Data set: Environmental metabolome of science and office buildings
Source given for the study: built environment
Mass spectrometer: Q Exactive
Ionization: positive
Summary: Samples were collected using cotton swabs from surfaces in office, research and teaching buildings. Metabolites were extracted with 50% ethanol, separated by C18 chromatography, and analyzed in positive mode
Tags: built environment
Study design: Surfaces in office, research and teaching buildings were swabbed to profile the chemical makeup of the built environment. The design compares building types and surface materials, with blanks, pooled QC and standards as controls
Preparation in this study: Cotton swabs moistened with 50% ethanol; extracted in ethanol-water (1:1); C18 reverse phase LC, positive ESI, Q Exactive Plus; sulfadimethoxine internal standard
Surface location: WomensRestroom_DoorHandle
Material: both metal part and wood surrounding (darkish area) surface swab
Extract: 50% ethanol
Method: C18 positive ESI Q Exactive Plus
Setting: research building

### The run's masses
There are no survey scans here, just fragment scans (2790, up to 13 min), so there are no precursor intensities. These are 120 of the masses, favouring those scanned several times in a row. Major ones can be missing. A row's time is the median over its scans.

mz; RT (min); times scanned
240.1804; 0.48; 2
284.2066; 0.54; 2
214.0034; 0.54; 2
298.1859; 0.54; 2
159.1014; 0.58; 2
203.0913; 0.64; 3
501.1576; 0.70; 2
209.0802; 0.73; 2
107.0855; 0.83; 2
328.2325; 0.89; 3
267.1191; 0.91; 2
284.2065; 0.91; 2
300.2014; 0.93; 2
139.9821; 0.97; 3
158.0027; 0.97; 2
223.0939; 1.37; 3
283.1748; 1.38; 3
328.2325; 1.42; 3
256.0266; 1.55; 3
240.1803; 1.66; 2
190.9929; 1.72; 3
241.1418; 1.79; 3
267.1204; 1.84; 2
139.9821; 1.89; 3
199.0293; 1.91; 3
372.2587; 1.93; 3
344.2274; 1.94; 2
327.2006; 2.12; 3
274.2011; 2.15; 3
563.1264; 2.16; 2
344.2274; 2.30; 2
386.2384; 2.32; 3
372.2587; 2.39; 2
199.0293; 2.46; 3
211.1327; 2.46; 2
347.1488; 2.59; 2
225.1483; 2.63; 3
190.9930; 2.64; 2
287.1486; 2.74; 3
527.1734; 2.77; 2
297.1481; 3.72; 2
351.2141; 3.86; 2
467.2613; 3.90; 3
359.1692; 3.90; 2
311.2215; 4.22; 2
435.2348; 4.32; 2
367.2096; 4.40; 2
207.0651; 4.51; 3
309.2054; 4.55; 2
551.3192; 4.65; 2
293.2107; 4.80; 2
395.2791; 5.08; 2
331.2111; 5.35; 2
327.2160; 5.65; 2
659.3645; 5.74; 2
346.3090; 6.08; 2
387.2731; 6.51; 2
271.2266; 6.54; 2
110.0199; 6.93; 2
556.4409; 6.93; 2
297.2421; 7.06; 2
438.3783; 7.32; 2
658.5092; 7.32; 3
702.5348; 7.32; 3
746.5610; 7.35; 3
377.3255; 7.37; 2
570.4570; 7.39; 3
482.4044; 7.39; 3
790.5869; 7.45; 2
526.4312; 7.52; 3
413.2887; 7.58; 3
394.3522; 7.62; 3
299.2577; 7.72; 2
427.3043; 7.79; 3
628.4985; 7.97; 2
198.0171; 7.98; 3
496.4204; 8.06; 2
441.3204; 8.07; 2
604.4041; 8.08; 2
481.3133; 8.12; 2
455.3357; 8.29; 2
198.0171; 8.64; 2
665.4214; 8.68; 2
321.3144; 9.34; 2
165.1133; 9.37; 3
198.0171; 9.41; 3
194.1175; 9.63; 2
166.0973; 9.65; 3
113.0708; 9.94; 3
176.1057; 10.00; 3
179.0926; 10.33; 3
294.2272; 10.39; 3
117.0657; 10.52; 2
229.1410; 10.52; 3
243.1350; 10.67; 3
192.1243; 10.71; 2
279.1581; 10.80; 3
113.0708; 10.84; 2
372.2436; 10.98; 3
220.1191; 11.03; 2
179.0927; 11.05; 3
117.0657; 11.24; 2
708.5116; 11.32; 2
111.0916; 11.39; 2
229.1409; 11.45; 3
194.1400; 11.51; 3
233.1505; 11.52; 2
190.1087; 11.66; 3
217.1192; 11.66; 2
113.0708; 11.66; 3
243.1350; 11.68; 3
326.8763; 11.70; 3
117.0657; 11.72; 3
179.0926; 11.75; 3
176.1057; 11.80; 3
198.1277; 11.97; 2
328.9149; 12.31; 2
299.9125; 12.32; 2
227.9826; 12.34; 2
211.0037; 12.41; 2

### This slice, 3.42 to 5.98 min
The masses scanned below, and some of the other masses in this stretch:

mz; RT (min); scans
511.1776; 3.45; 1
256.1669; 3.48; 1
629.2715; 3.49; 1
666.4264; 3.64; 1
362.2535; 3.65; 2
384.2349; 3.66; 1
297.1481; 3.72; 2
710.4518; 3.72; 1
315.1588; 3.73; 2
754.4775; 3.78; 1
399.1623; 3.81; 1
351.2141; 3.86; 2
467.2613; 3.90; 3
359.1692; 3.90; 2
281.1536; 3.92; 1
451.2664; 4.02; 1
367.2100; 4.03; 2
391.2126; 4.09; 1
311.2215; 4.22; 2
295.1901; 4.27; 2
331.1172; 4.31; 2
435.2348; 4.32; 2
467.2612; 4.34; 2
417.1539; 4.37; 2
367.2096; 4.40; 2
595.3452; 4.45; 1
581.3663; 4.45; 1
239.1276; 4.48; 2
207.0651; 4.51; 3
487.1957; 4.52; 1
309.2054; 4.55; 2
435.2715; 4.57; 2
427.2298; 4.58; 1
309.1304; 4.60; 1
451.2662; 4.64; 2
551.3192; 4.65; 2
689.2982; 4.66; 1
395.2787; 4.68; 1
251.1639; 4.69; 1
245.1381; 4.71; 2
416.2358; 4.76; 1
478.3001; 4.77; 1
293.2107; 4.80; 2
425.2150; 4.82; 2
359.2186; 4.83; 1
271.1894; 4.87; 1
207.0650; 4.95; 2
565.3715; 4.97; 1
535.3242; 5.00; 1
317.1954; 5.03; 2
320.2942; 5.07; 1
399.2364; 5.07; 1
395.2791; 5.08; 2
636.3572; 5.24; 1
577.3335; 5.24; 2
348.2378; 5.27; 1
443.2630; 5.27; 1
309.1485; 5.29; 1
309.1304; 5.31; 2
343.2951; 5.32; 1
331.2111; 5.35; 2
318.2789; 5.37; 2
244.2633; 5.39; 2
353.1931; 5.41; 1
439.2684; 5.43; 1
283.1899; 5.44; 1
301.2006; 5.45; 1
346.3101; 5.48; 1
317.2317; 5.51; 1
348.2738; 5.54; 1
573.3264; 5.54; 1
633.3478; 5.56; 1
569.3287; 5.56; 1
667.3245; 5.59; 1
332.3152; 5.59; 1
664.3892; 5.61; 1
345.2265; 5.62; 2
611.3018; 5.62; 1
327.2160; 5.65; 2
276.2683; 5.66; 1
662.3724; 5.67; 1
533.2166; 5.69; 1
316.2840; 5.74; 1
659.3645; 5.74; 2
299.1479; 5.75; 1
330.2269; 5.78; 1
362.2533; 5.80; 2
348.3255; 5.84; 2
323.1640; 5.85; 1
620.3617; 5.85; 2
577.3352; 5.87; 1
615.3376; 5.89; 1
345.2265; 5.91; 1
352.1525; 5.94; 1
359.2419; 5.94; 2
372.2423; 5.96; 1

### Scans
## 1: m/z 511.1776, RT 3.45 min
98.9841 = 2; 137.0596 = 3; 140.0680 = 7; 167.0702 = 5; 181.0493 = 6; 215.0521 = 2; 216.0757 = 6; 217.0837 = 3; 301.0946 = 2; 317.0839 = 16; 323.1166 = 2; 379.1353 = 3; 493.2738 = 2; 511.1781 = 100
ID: C22H32NaO12+; most likely C22H32O12 as [M+Na]+. No structure assigned. Estimated probability 0.90. Class: Organooxygen compounds.
Peak formulas, by exact mass:
137.0596 = C8H9O2+
167.0702 = C9H11O3+
181.0493 = C9H9O4+
215.0521 = C7H12NaO6+
216.0757 = C11H13NaO3+•
217.0837 = C11H14NaO3+
317.0839 = C11H18NaO9+
379.1353 = C17H24NaO8+
511.1781 = precursor
Chance of each structure for C22H32O12 [M+Na]+:
C=CCc1cc(OC)c(OC2OC(COC3OCC(O)(CO)C3O)C(O)C(O)C2O)c(OC)c1 (in silico): 0.06
CC=Cc1cc(OC)c(OC2OC(COC3OCC(O)C(O)C3O)C(O)C(O)C2O)c(OC)c1: 0.04
something else: 0.90

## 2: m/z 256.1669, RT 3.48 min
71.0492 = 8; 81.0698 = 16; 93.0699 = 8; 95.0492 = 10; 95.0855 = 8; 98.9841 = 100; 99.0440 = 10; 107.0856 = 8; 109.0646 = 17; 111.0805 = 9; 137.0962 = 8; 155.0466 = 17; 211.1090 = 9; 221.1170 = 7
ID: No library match. Ranked ion formulas (unconfirmed): C10H27NO4P+, score 0.55. Assuming C10H27NO4P+: peaks explained: 211.1090 C8H20O4P+, 155.0466 C4H12O4P+, 137.0962 C9H13O+, 111.0805 C7H11O+, 109.0646 C7H9O+, 107.0856 C8H11+, 98.9841 H4O4P+, 95.0855 C7H11+, 95.0492 C6H7O+, 93.0699 C7H9+, 81.0698 C6H9+, 71.0492 C4H7O+.

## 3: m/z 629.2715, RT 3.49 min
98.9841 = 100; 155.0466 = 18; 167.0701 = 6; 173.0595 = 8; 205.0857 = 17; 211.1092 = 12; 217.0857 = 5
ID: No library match. Ranked ion formulas (unconfirmed): C35H42NaO9+, score 0.33. Low-mass fragments fit 167.0701 C9H11O3+.

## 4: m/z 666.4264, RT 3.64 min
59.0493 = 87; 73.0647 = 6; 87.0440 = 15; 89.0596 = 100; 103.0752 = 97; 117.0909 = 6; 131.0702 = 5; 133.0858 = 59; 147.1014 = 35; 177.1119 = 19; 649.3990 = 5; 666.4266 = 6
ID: Likely COCCOCCOCCOCCOCCOCCOCCOCCOCCOCCOCCOCCOCCOCCO (C29H60O15, [M+NH4]+). Estimated probability 0.70. Class: Organooxygen compounds.
Peak formulas, by exact mass:
59.0493 = C3H7O+
73.0647 = C4H9O+
87.0440 = C4H7O2+
89.0596 = C4H9O2+
103.0752 = C5H11O2+
117.0909 = C6H13O2+
131.0702 = C6H11O3+
133.0858 = C6H13O3+
147.1014 = C7H15O3+
177.1119 = C8H17O4+
649.3990 = C29H61O15+ (NH3 lost)
666.4266 = precursor
Chance of each structure for C29H60O15 [M+NH4]+:
COCCOCCOCCOCCOCCOCCOCCOCCOCCOCCOCCOCCOCCOCCO: 0.70
something else: 0.30

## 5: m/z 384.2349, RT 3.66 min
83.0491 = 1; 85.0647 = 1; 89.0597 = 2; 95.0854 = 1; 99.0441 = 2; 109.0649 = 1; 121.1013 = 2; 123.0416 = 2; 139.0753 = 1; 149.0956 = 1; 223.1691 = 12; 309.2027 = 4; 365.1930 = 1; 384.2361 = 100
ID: C18H35NNaO6+; most likely C18H35NO6 as [M+Na]+. No structure assigned. Estimated probability 0.90. Class: Carboxylic acids and derivatives. Another ion of the same compound would help confirm this.
Peak formulas, by exact mass:
83.0491 = C5H7O+
85.0647 = C5H9O+
89.0597 = C4H9O2+
95.0854 = C7H11+
99.0441 = C5H7O2+
109.0649 = C7H9O+
121.1013 = C9H13+
123.0416 = C5H8NaO2+
139.0753 = C8H11O2+
149.0956 = C10H13O+
223.1691 = C14H23O2+
309.2027 = C16H30NaO4+ (C2H5NO2 lost)
384.2361 = precursor

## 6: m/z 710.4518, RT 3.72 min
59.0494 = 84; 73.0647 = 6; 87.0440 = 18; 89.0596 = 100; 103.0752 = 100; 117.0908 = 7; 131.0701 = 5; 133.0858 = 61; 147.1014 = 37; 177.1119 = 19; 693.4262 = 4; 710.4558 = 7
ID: [M+NH4]+ of C31H64O16; best candidate, uncertain: COCCOCCOCCOCCOCCOCCOCCOCCOCCOCCOCCOCCOCCOCCOCCO. Estimated probability 0.53. Class: Organooxygen compounds.
Peak formulas, by exact mass:
59.0494 = C3H7O+
73.0647 = C4H9O+
87.0440 = C4H7O2+
89.0596 = C4H9O2+
103.0752 = C5H11O2+
117.0908 = C6H13O2+
131.0701 = C6H11O3+
133.0858 = C6H13O3+
147.1014 = C7H15O3+
177.1119 = C8H17O4+
693.4262 = C31H65O16+ (NH3 lost)
710.4558 = precursor
Chance of each structure for C31H64O16 [M+NH4]+:
COCCOCCOCCOCCOCCOCCOCCOCCOCCOCCOCCOCCOCCOCCOCCO: 0.53
something else: 0.47

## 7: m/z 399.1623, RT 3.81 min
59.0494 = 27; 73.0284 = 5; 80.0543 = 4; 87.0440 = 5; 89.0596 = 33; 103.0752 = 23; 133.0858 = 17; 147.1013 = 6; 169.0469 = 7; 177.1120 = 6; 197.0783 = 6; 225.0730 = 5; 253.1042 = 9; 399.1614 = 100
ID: Tentative composition C17H28NaO9+.
Peak formulas, by exact mass:
59.0494 = C3H7O+
73.0284 = C3H5O2+
87.0440 = C4H7O2+
89.0596 = C4H9O2+
103.0752 = C5H11O2+
133.0858 = C6H13O3+
147.1013 = C7H15O3+
169.0469 = C6H10NaO4+
177.1120 = C8H17O4+
197.0783 = C8H14NaO4+
225.0730 = C9H14NaO5+
253.1042 = C11H18NaO5+
399.1614 = precursor

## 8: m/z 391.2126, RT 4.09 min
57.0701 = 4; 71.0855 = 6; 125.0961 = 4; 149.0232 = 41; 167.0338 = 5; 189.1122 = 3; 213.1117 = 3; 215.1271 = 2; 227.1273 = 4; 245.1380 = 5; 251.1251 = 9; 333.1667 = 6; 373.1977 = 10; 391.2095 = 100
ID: Tentative composition C22H31O6+. This scan alone may not settle the call. Estimated probability 0.71.
Peak formulas, by exact mass:
57.0701 = C4H9+
71.0855 = C5H11+
125.0961 = C8H13O+
149.0232 = C8H5O3+
167.0338 = C8H7O4+
189.1122 = C9H17O4+
213.1117 = C11H17O4+
215.1271 = C11H19O4+
227.1273 = C12H19O4+
245.1380 = C12H21O5+
391.2095 = precursor

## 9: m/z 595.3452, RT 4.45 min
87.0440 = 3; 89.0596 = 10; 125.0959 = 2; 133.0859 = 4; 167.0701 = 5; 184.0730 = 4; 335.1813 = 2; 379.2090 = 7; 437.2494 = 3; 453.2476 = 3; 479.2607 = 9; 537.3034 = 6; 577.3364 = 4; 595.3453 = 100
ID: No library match. Ranked ion formulas (unconfirmed): C30H52NaO10+, score 0.65. The first would be C30H52O10 as [M+Na]+. Assuming C30H52NaO10+: peaks explained: 537.3034 C27H46NaO9+, 479.2607 C24H40NaO8+, 453.2476 C24H37O8+, 437.2494 C22H38NaO7+, 379.2090 C19H32NaO6+, 167.0701 C9H11O3+, 133.0859 C6H13O3+, 125.0959 C8H13O+, 89.0596 C4H9O2+, 87.0440 C4H7O2+.

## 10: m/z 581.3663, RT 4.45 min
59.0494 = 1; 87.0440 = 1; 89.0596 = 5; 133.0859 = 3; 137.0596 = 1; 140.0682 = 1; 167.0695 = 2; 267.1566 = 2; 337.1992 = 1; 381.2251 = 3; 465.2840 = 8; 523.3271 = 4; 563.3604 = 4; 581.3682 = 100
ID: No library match. No formula scored well. Low-mass fragments fit 137.0596 C8H9O2+, 133.0859 C6H13O3+, 89.0596 C4H9O2+, 87.0440 C4H7O2+, 59.0494 C3H7O+. Often a marker: 133.0859 (polyethylene glycol unit), 89.0596 (polyethylene glycol unit); isomers are possible.

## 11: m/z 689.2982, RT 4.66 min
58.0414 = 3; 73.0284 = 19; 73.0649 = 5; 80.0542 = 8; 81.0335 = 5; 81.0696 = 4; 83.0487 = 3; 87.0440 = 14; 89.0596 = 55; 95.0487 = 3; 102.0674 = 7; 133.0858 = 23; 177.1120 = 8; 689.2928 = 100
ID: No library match. No formula scored well. Low-mass fragments fit 133.0858 C6H13O3+, 95.0487 C6H7O+, 89.0596 C4H9O2+, 87.0440 C4H7O2+, 83.0487 C5H7O+, 81.0696 C6H9+, 81.0335 C5H5O+, 73.0649 C4H9O+, 73.0284 C3H5O2+. Often a marker: 133.0858 (polyethylene glycol unit), 89.0596 (polyethylene glycol unit); isomers are possible.

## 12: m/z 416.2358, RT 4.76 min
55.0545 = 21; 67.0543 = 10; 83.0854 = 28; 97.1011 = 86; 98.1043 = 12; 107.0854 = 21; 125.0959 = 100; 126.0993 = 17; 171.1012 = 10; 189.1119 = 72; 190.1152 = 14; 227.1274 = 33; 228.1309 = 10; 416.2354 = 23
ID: Tentative composition C21H35O8+. What was isolated is the M+1 isotope of that ion. Estimated probability 0.80.

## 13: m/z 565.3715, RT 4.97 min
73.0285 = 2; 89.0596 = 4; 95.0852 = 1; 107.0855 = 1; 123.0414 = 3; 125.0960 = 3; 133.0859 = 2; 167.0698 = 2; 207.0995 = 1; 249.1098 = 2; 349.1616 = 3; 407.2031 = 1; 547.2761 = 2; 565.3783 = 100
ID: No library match. No formula scored well. Low-mass fragments fit 133.0859 C6H13O3+, 125.0960 C8H13O+, 107.0855 C8H11+, 95.0852 C7H11+, 89.0596 C4H9O2+, 73.0285 C3H5O2+. Often a marker: 133.0859 (polyethylene glycol unit), 89.0596 (polyethylene glycol unit); isomers are possible.

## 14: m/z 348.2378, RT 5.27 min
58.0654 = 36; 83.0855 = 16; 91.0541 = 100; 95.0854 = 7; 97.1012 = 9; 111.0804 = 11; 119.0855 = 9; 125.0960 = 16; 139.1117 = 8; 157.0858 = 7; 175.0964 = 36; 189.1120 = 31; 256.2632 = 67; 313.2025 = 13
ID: Composition C17H34NO6+; not identified further. Estimated probability 0.98.
Peak formulas, by exact mass:
83.0855 = C6H11+
91.0541 = C7H7+
95.0854 = C7H11+
97.1012 = C7H13+
111.0804 = C7H11O+
119.0855 = C9H11+
125.0960 = C8H13O+
139.1117 = C9H15O+
157.0858 = C8H13O3+
175.0964 = C8H15O4+
189.1120 = C9H17O4+

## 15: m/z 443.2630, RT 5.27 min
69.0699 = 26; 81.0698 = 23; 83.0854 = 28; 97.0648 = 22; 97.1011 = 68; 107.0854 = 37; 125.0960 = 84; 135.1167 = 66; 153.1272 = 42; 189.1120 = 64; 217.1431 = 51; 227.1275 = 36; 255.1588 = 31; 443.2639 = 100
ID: Composition C23H39O8+; not identified further. Possibly formed in the source. Estimated probability 0.93.
Peak formulas, by exact mass:
69.0699 = C5H9+
81.0698 = C6H9+
83.0854 = C6H11+
97.0648 = C6H9O+
97.1011 = C7H13+
107.0854 = C8H11+
125.0960 = C8H13O+
135.1167 = C10H15+
153.1272 = C10H17O+
189.1120 = C9H17O4+
217.1431 = C11H21O4+
227.1275 = C12H19O4+
255.1588 = C14H23O4+
443.2639 = precursor

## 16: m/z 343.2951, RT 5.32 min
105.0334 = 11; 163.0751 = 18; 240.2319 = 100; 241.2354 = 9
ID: [M]+ of C19H39N2O3. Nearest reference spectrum Lauramidopropyl betaine, CCCCCCCCCCCC(=O)NCCC[N+](C)(C)CC(=O)O; the fit is partial, so an isomer is as likely. Branching and double-bond position are not determined by this spectrum. Class: Organic acids and derivatives > Carboxylic acids and derivatives.
Peak formulas, by exact mass:
240.2319 = C15H30NO+

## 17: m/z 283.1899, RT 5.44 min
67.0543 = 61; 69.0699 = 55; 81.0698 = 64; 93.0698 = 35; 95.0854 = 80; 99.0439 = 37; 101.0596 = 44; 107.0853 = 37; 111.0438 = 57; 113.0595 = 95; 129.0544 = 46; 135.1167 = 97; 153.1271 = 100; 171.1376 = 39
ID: Composition C16H27O4+; not identified further. Estimated probability 0.99.
Peak formulas, by exact mass:
67.0543 = C5H7+
69.0699 = C5H9+
81.0698 = C6H9+
93.0698 = C7H9+
95.0854 = C7H11+
99.0439 = C5H7O2+
101.0596 = C5H9O2+
107.0853 = C8H11+
111.0438 = C6H7O2+
113.0595 = C6H9O2+
129.0544 = C6H9O3+
135.1167 = C10H15+
153.1271 = C10H17O+
171.1376 = C10H19O2+

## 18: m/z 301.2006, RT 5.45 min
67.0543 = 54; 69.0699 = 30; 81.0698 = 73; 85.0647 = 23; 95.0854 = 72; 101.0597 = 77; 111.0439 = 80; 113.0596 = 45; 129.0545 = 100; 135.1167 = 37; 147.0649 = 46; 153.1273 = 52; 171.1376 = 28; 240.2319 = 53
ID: Composition C16H29O5+; not identified further. Estimated probability 0.98.
Peak formulas, by exact mass:
67.0543 = C5H7+
69.0699 = C5H9+
81.0698 = C6H9+
85.0647 = C5H9O+
95.0854 = C7H11+
101.0597 = C5H9O2+
111.0439 = C6H7O2+
113.0596 = C6H9O2+
129.0545 = C6H9O3+
135.1167 = C10H15+
147.0649 = C6H11O4+
153.1273 = C10H17O+
171.1376 = C10H19O2+

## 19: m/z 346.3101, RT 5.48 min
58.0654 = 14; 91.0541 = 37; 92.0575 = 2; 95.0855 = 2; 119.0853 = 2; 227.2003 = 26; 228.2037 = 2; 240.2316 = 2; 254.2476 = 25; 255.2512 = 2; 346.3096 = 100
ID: C23H40NO+; most likely C23H40NO as [M]+. No structure assigned. Estimated probability 0.95. Class: Benzene and substituted derivatives.
Peak formulas, by exact mass:
58.0654 = C3H8N+
91.0541 = C7H7+
95.0855 = C7H11+
119.0853 = C9H11+
240.2316 = C15H30NO+
254.2476 = C16H32NO+ (C7H8 lost)
346.3096 = precursor
Chance of each structure for C23H40NO [M]+:
CC(=O)CCCCCCCCCCCC[N+](C)(C)Cc1ccccc1: 0.49
something else: 0.51

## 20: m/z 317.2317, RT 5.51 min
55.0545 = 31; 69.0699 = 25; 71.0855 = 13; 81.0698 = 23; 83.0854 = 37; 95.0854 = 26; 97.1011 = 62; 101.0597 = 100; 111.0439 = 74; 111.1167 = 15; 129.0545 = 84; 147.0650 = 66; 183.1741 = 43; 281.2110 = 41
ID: C17H33O5+; most likely C17H32O5 as [M+H]+. No structure assigned. Estimated probability 0.97.
Peak formulas, by exact mass:
55.0545 = C4H7+
69.0699 = C5H9+
71.0855 = C5H11+
81.0698 = C6H9+
83.0854 = C6H11+
95.0854 = C7H11+
97.1011 = C7H13+
101.0597 = C5H9O2+
111.0439 = C6H7O2+
111.1167 = C8H15+
129.0545 = C6H9O3+
147.0650 = C6H11O4+
183.1741 = C12H23O+
281.2110 = C17H29O3+ (2 H2O lost)

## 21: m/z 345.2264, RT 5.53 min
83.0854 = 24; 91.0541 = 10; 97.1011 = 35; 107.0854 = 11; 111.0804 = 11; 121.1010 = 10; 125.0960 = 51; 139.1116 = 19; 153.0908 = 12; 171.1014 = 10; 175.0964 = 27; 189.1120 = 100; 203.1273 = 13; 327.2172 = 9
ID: C18H33O6+; most likely C18H32O6 as [M+H]+. No structure assigned. Estimated probability 0.97. Class: Fatty Acyls.
Peak formulas, by exact mass:
83.0854 = C6H11+
91.0541 = C7H7+
97.1011 = C7H13+
107.0854 = C8H11+
111.0804 = C7H11O+
121.1010 = C9H13+
125.0960 = C8H13O+
139.1116 = C9H15O+
153.0908 = C9H13O2+
171.1014 = C9H15O3+
175.0964 = C8H15O4+
189.1120 = C9H17O4+
203.1273 = C10H19O4+
327.2172 = C18H31O5+ (H2O lost)

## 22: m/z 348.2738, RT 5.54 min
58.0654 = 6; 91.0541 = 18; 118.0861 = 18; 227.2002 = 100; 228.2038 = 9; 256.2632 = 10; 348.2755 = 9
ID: Tentative composition C18H38NO5+. Another ion of the same compound would help confirm this. Estimated probability 0.60.
Peak formulas, by exact mass:
91.0541 = C7H7+
227.2002 = C14H27O2+
256.2632 = C16H34NO+ (C2H4O4 lost)
348.2755 = precursor

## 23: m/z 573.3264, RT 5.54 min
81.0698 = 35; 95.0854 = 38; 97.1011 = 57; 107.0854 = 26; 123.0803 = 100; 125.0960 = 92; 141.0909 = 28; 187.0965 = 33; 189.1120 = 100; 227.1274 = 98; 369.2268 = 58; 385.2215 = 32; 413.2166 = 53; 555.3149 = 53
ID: Tentative composition C29H49O11+. Another ion of the same compound would help confirm this. Estimated probability 0.67.
Peak formulas, by exact mass:
81.0698 = C6H9+
95.0854 = C7H11+
97.1011 = C7H13+
107.0854 = C8H11+
123.0803 = C8H11O+
125.0960 = C8H13O+
141.0909 = C8H13O2+
187.0965 = C9H15O4+
189.1120 = C9H17O4+
227.1274 = C12H19O4+
369.2268 = C20H33O6+
385.2215 = C20H33O7+
413.2166 = C21H33O8+
555.3149 = C29H47O10+ (H2O lost)

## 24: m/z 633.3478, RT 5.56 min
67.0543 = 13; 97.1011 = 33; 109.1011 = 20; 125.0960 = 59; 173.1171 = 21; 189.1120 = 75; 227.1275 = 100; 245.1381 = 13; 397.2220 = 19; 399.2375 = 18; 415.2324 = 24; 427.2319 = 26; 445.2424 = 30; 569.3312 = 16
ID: Tentative composition C31H53O13+. Another ion of the same compound would help confirm this. Estimated probability 0.83.
Peak formulas, by exact mass:
67.0543 = C5H7+
97.1011 = C7H13+
109.1011 = C8H13+
125.0960 = C8H13O+
173.1171 = C9H17O3+
189.1120 = C9H17O4+
227.1275 = C12H19O4+
245.1381 = C12H21O5+
397.2220 = C21H33O7+
399.2375 = C21H35O7+
415.2324 = C21H35O8+
427.2319 = C22H35O8+
445.2424 = C22H37O9+
569.3312 = C30H49O10+ (CH2O2 + H2O lost)

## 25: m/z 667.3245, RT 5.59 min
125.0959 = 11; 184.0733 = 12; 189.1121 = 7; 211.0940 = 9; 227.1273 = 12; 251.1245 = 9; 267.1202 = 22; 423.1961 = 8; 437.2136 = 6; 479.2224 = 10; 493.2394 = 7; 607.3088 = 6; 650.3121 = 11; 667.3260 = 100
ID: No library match. No formula scored well. Low-mass fragments fit 125.0959 C8H13O+.

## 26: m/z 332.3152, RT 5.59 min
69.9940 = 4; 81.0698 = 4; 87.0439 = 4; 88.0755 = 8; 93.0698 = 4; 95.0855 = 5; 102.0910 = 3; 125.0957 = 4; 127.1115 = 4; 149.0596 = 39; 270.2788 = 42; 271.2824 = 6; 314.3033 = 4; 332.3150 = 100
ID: Tentative composition C19H42NO3+. Estimated probability 0.77.
Peak formulas, by exact mass:
81.0698 = C6H9+
87.0439 = C4H7O2+
93.0698 = C7H9+
95.0855 = C7H11+
125.0957 = C8H13O+
127.1115 = C8H15O+
270.2788 = C17H36NO+ (C2H6O2 lost)
332.3150 = precursor

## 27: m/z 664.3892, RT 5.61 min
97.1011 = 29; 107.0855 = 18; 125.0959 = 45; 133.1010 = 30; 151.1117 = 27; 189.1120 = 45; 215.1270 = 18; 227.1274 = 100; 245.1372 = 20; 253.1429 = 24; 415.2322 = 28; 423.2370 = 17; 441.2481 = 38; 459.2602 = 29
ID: C32H58NO13+; most likely C32H54O13 as [M+NH4]+. No structure assigned. Estimated probability 0.99.
Peak formulas, by exact mass:
97.1011 = C7H13+
107.0855 = C8H11+
125.0959 = C8H13O+
133.1010 = C10H13+
151.1117 = C10H15O+
189.1120 = C9H17O4+
215.1270 = C11H19O4+
227.1274 = C12H19O4+
245.1372 = C12H21O5+
253.1429 = C14H21O4+
415.2322 = C21H35O8+
441.2481 = C23H37O8+

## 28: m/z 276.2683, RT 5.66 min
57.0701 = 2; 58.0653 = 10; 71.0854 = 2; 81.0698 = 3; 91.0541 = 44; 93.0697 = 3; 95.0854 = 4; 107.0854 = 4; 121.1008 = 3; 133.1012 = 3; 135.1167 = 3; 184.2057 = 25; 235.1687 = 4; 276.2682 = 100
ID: Composition C19H34N+; not identified further. Estimated probability 1.00. Class: Benzene and substituted derivatives.
Peak formulas, by exact mass:
57.0701 = C4H9+
58.0653 = C3H8N+
71.0854 = C5H11+
81.0698 = C6H9+
91.0541 = C7H7+
93.0697 = C7H9+
95.0854 = C7H11+
107.0854 = C8H11+
121.1008 = C9H13+
133.1012 = C10H13+
135.1167 = C10H15+
184.2057 = C12H26N+ (C7H8 lost)
276.2682 = precursor

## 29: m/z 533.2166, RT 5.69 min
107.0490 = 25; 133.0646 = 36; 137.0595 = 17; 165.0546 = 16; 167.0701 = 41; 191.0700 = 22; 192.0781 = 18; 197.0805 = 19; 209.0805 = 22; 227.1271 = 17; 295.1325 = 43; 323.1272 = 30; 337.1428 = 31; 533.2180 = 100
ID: Precursor ion composition C31H33O8+; no structure assigned.
Peak formulas, by exact mass:
107.0490 = C7H7O+
133.0646 = C9H9O+
137.0595 = C8H9O2+
165.0546 = C9H9O3+
167.0701 = C9H11O3+
191.0700 = C11H11O3+
192.0781 = C11H12O3+•
197.0805 = C10H13O4+
209.0805 = C11H13O4+
227.1271 = C12H19O4+
295.1325 = C19H19O3+
323.1272 = C20H19O4+
337.1428 = C21H21O4+
533.2180 = precursor

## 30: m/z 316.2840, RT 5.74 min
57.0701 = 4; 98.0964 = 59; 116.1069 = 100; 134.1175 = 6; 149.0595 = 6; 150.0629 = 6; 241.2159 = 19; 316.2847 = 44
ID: C18H38NO3+; most likely C18H37NO3 as [M+H]+. No structure assigned. Estimated probability 0.97. Class: Fatty Acyls.
Peak formulas, by exact mass:
57.0701 = C4H9+
98.0964 = C6H12N+
116.1069 = C6H14NO+
134.1175 = C6H16NO2+
241.2159 = C15H29O2+ (C3H9NO lost)
316.2847 = precursor
Chance of each structure for C18H37NO3 [M+H]+:
N,N-bis(2-hydroxypropyl)dodecanamide, CCCCCCCCCCCC(=O)N(CC(C)O)CC(C)O: 0.24
something else: 0.76

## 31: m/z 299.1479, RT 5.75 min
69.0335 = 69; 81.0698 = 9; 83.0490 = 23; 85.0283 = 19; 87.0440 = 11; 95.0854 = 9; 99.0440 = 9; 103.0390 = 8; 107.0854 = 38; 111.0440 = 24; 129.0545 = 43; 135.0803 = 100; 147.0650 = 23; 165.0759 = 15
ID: Composition C15H23O6+; not identified further. Another ion of the same compound would help confirm this. Estimated probability 0.97.
Peak formulas, by exact mass:
69.0335 = C4H5O+
81.0698 = C6H9+
83.0490 = C5H7O+
85.0283 = C4H5O2+
87.0440 = C4H7O2+
95.0854 = C7H11+
99.0440 = C5H7O2+
103.0390 = C4H7O3+
107.0854 = C8H11+
111.0440 = C6H7O2+
129.0545 = C6H9O3+
135.0803 = C9H11O+
147.0650 = C6H11O4+
165.0759 = C6H13O5+

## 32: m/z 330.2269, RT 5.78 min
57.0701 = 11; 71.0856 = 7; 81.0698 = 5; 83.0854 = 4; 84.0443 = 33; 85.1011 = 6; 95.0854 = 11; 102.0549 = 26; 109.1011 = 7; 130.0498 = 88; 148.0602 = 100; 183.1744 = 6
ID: [M+H]+ of glutamate dodecanoic acid (C17H31NO5); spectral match. CCCCCCCCCCCC(=O)NC(CCC(=O)O)C(=O)O Chain isomers are possible.
Peak formulas, by exact mass:
57.0701 = C4H9+
71.0856 = C5H11+
81.0698 = C6H9+
83.0854 = C6H11+
84.0443 = C4H6NO+
85.1011 = C6H13+
95.0854 = C7H11+
102.0549 = C4H8NO2+
109.1011 = C8H13+
130.0498 = C5H8NO3+
148.0602 = C5H10NO4+
183.1744 = C12H23O+

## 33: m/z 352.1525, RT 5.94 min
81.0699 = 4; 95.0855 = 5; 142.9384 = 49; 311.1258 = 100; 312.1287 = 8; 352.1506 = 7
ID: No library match. Ranked ion formulas (unconfirmed): C15H31NO2PS2+, score 0.16. Low-mass fragments fit 95.0855 C7H11+.

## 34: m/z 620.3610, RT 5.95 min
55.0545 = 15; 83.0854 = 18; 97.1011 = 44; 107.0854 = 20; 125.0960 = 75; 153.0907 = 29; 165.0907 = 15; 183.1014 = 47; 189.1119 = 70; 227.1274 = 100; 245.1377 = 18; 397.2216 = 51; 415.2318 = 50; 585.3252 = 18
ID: Tentative composition C30H54NO12+.
Peak formulas, by exact mass:
55.0545 = C4H7+
83.0854 = C6H11+
97.1011 = C7H13+
107.0854 = C8H11+
125.0960 = C8H13O+
153.0907 = C9H13O2+
165.0907 = C10H13O2+
183.1014 = C10H15O3+
189.1119 = C9H17O4+
227.1274 = C12H19O4+
245.1377 = C12H21O5+
397.2216 = C21H33O7+
415.2318 = C21H35O8+
585.3252 = C30H49O11+ (H2O + NH3 lost)

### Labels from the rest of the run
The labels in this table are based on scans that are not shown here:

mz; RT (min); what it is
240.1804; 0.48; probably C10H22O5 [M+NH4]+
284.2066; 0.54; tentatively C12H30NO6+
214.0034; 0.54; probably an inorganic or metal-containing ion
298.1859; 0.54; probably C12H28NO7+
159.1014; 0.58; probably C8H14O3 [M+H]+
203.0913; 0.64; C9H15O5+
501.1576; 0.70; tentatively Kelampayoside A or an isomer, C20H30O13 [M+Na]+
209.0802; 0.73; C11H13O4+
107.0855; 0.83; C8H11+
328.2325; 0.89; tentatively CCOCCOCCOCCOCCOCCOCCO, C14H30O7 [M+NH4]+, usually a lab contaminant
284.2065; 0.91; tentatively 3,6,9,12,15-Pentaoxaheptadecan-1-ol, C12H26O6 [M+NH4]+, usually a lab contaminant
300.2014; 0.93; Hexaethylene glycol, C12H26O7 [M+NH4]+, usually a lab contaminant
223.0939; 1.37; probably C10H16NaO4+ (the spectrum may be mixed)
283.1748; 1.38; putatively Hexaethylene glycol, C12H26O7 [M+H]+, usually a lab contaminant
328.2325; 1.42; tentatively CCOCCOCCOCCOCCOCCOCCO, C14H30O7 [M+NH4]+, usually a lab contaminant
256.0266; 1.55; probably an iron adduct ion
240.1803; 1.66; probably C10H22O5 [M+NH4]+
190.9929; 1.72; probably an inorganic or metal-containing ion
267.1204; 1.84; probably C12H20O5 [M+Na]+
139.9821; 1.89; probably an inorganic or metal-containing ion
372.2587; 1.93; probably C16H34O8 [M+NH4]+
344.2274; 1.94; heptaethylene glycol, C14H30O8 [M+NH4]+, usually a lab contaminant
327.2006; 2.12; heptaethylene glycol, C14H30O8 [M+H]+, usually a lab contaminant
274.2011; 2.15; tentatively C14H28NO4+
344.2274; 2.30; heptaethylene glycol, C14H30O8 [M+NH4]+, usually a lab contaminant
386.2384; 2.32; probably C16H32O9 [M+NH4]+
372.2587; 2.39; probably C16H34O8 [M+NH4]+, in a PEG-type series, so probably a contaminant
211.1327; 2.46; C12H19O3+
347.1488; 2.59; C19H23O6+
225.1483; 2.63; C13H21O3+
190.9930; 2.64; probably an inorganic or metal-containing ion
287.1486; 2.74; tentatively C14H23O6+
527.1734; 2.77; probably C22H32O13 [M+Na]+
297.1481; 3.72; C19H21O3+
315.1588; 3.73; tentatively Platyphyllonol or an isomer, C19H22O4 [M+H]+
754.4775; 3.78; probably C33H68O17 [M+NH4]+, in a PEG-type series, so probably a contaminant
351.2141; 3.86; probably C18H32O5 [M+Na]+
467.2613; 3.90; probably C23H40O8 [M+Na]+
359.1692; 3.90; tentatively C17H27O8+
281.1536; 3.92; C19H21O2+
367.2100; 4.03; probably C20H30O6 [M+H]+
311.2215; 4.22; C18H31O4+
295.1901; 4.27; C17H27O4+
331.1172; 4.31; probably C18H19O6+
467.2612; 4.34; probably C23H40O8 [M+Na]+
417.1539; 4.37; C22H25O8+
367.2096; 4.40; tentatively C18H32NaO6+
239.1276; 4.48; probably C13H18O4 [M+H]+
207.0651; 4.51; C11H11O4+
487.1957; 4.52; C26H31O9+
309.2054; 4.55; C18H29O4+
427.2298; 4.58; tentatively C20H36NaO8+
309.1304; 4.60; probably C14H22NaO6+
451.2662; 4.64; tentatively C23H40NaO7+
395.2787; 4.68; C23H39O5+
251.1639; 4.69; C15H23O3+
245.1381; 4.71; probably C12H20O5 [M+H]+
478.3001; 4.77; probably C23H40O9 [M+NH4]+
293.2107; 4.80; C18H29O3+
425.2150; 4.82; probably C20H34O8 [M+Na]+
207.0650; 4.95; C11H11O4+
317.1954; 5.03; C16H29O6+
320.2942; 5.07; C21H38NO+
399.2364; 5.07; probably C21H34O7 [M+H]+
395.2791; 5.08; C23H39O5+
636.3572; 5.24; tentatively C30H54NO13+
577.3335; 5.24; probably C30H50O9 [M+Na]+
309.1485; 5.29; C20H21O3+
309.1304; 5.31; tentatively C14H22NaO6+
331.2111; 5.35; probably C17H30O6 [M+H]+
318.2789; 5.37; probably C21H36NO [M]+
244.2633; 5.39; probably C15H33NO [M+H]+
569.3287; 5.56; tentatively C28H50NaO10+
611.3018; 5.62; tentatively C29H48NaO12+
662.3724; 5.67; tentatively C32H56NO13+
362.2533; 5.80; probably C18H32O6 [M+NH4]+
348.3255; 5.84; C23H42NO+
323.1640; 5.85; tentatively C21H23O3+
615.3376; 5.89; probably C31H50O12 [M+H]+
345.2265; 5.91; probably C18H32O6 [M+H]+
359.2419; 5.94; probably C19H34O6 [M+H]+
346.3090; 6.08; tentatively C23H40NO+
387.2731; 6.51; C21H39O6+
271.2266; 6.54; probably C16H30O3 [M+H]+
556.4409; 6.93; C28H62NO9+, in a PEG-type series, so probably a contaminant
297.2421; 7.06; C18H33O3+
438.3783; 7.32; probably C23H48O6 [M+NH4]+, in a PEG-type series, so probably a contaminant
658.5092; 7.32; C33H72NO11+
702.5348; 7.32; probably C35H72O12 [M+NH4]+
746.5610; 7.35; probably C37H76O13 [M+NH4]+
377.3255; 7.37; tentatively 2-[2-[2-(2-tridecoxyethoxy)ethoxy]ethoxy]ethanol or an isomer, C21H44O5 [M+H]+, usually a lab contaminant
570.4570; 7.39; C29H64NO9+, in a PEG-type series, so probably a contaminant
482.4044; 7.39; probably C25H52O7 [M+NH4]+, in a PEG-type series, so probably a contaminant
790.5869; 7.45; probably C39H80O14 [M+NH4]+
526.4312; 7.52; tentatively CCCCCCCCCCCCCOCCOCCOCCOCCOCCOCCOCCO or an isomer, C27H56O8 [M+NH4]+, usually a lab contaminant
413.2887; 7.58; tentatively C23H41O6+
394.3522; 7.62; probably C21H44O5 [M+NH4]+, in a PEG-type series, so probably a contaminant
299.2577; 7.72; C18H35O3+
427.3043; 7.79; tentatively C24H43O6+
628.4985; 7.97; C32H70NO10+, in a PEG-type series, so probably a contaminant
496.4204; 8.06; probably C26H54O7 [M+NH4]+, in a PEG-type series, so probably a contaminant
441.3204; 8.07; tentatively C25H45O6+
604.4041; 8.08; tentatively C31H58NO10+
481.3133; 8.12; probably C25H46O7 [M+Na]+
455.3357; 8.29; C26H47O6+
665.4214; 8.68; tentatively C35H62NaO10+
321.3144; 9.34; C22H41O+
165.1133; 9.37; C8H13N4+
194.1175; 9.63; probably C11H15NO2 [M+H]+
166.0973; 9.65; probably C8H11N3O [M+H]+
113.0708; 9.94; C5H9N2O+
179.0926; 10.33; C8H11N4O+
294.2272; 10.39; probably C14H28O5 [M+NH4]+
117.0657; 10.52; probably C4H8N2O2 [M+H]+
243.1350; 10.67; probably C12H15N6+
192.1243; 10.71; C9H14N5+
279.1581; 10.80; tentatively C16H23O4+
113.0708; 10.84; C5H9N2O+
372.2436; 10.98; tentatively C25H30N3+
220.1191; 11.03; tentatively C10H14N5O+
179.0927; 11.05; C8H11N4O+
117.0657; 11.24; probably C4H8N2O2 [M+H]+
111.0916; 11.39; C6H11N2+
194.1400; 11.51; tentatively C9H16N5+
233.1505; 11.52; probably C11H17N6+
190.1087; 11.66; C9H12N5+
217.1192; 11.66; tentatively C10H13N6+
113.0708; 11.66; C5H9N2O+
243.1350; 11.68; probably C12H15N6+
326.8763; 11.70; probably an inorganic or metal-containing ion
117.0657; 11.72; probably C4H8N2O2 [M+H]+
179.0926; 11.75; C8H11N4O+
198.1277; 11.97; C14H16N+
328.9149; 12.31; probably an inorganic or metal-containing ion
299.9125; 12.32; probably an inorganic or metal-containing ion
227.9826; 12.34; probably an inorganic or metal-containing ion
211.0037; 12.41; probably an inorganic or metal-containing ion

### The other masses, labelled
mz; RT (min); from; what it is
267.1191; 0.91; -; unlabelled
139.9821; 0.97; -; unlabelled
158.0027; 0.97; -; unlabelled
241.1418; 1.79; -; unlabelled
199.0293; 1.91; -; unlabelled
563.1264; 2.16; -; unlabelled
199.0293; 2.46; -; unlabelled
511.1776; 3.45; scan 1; probably C22H32O12 [M+Na]+
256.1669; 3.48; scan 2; unlabelled
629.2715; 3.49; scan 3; unlabelled
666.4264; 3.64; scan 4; likely COCCOCCOCCOCCOCCOCCOCCOCCOCCOCCOCCOCCOCCOCCO, C29H60O15 [M+NH4]+, usually a lab contaminant
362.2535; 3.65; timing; probably [M+H]+ of the molecule that gives 384.2349 (C18H35NO6)
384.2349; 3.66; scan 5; probably C18H35NO6 [M+Na]+
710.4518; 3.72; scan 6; tentatively COCCOCCOCCOCCOCCOCCOCCOCCOCCOCCOCCOCCOCCOCCOCCO, C31H64O16 [M+NH4]+, usually a lab contaminant
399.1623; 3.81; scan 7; tentatively C17H28NaO9+
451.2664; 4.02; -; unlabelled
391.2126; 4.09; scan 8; tentatively C22H31O6+
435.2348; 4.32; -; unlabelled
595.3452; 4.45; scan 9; unlabelled
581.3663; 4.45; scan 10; unlabelled
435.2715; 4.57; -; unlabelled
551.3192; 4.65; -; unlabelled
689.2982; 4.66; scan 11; unlabelled
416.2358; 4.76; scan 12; perhaps an isotope peak of C21H35O8+
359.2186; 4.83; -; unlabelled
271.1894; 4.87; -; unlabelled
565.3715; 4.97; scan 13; unlabelled
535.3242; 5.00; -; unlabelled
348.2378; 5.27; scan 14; C17H34NO6+
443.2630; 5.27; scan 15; C23H39O8+
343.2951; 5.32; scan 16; tentatively Lauramidopropyl betaine or an isomer, C19H39N2O3 [M]+, usually a lab contaminant
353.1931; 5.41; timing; probably [M+Na]+ of the molecule that gives 331.2111 (C17H30O6)
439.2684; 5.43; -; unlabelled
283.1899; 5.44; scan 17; C16H27O4+
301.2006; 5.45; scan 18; C16H29O5+
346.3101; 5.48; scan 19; probably C23H40NO [M]+
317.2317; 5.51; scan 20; probably C17H32O5 [M+H]+
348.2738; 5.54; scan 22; tentatively C18H38NO5+
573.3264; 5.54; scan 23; tentatively C29H49O11+
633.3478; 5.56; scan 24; tentatively C31H53O13+
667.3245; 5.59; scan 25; unlabelled
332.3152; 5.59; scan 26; tentatively C19H42NO3+
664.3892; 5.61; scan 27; probably C32H54O13 [M+NH4]+
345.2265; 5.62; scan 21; probably C18H32O6 [M+H]+
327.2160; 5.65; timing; probably [M+H-H2O]+ of the molecule that gives 345.2265 (C18H32O6)
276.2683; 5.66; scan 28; C19H34N+
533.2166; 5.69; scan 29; C31H33O8+
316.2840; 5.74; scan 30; probably C18H37NO3 [M+H]+
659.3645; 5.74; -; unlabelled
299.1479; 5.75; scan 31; probably C15H23O6+
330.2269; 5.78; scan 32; putatively glutamate dodecanoic acid or an isomer, C17H31NO5 [M+H]+
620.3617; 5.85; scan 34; tentatively C30H54NO12+
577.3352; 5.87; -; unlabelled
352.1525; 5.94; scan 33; unlabelled
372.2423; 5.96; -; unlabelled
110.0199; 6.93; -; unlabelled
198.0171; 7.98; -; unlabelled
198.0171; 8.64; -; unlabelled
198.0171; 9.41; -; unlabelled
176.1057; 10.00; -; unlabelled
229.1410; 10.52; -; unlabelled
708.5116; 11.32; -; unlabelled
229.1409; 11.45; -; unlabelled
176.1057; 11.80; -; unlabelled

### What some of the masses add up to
- At 3.66 min, 2 masses probably come from one molecule, C18H35NO6: 384.2349 [M+Na]+ and 362.2535 [M+H]+.
- At 5.35 min, 2 masses probably come from one molecule, C17H30O6: 331.2111 [M+H]+ and 353.1931 [M+Na]+.
- At 5.62 min, 2 masses probably come from one molecule, C18H32O6: 345.2265 [M+H]+ and 327.2160 [M+H-H2O]+.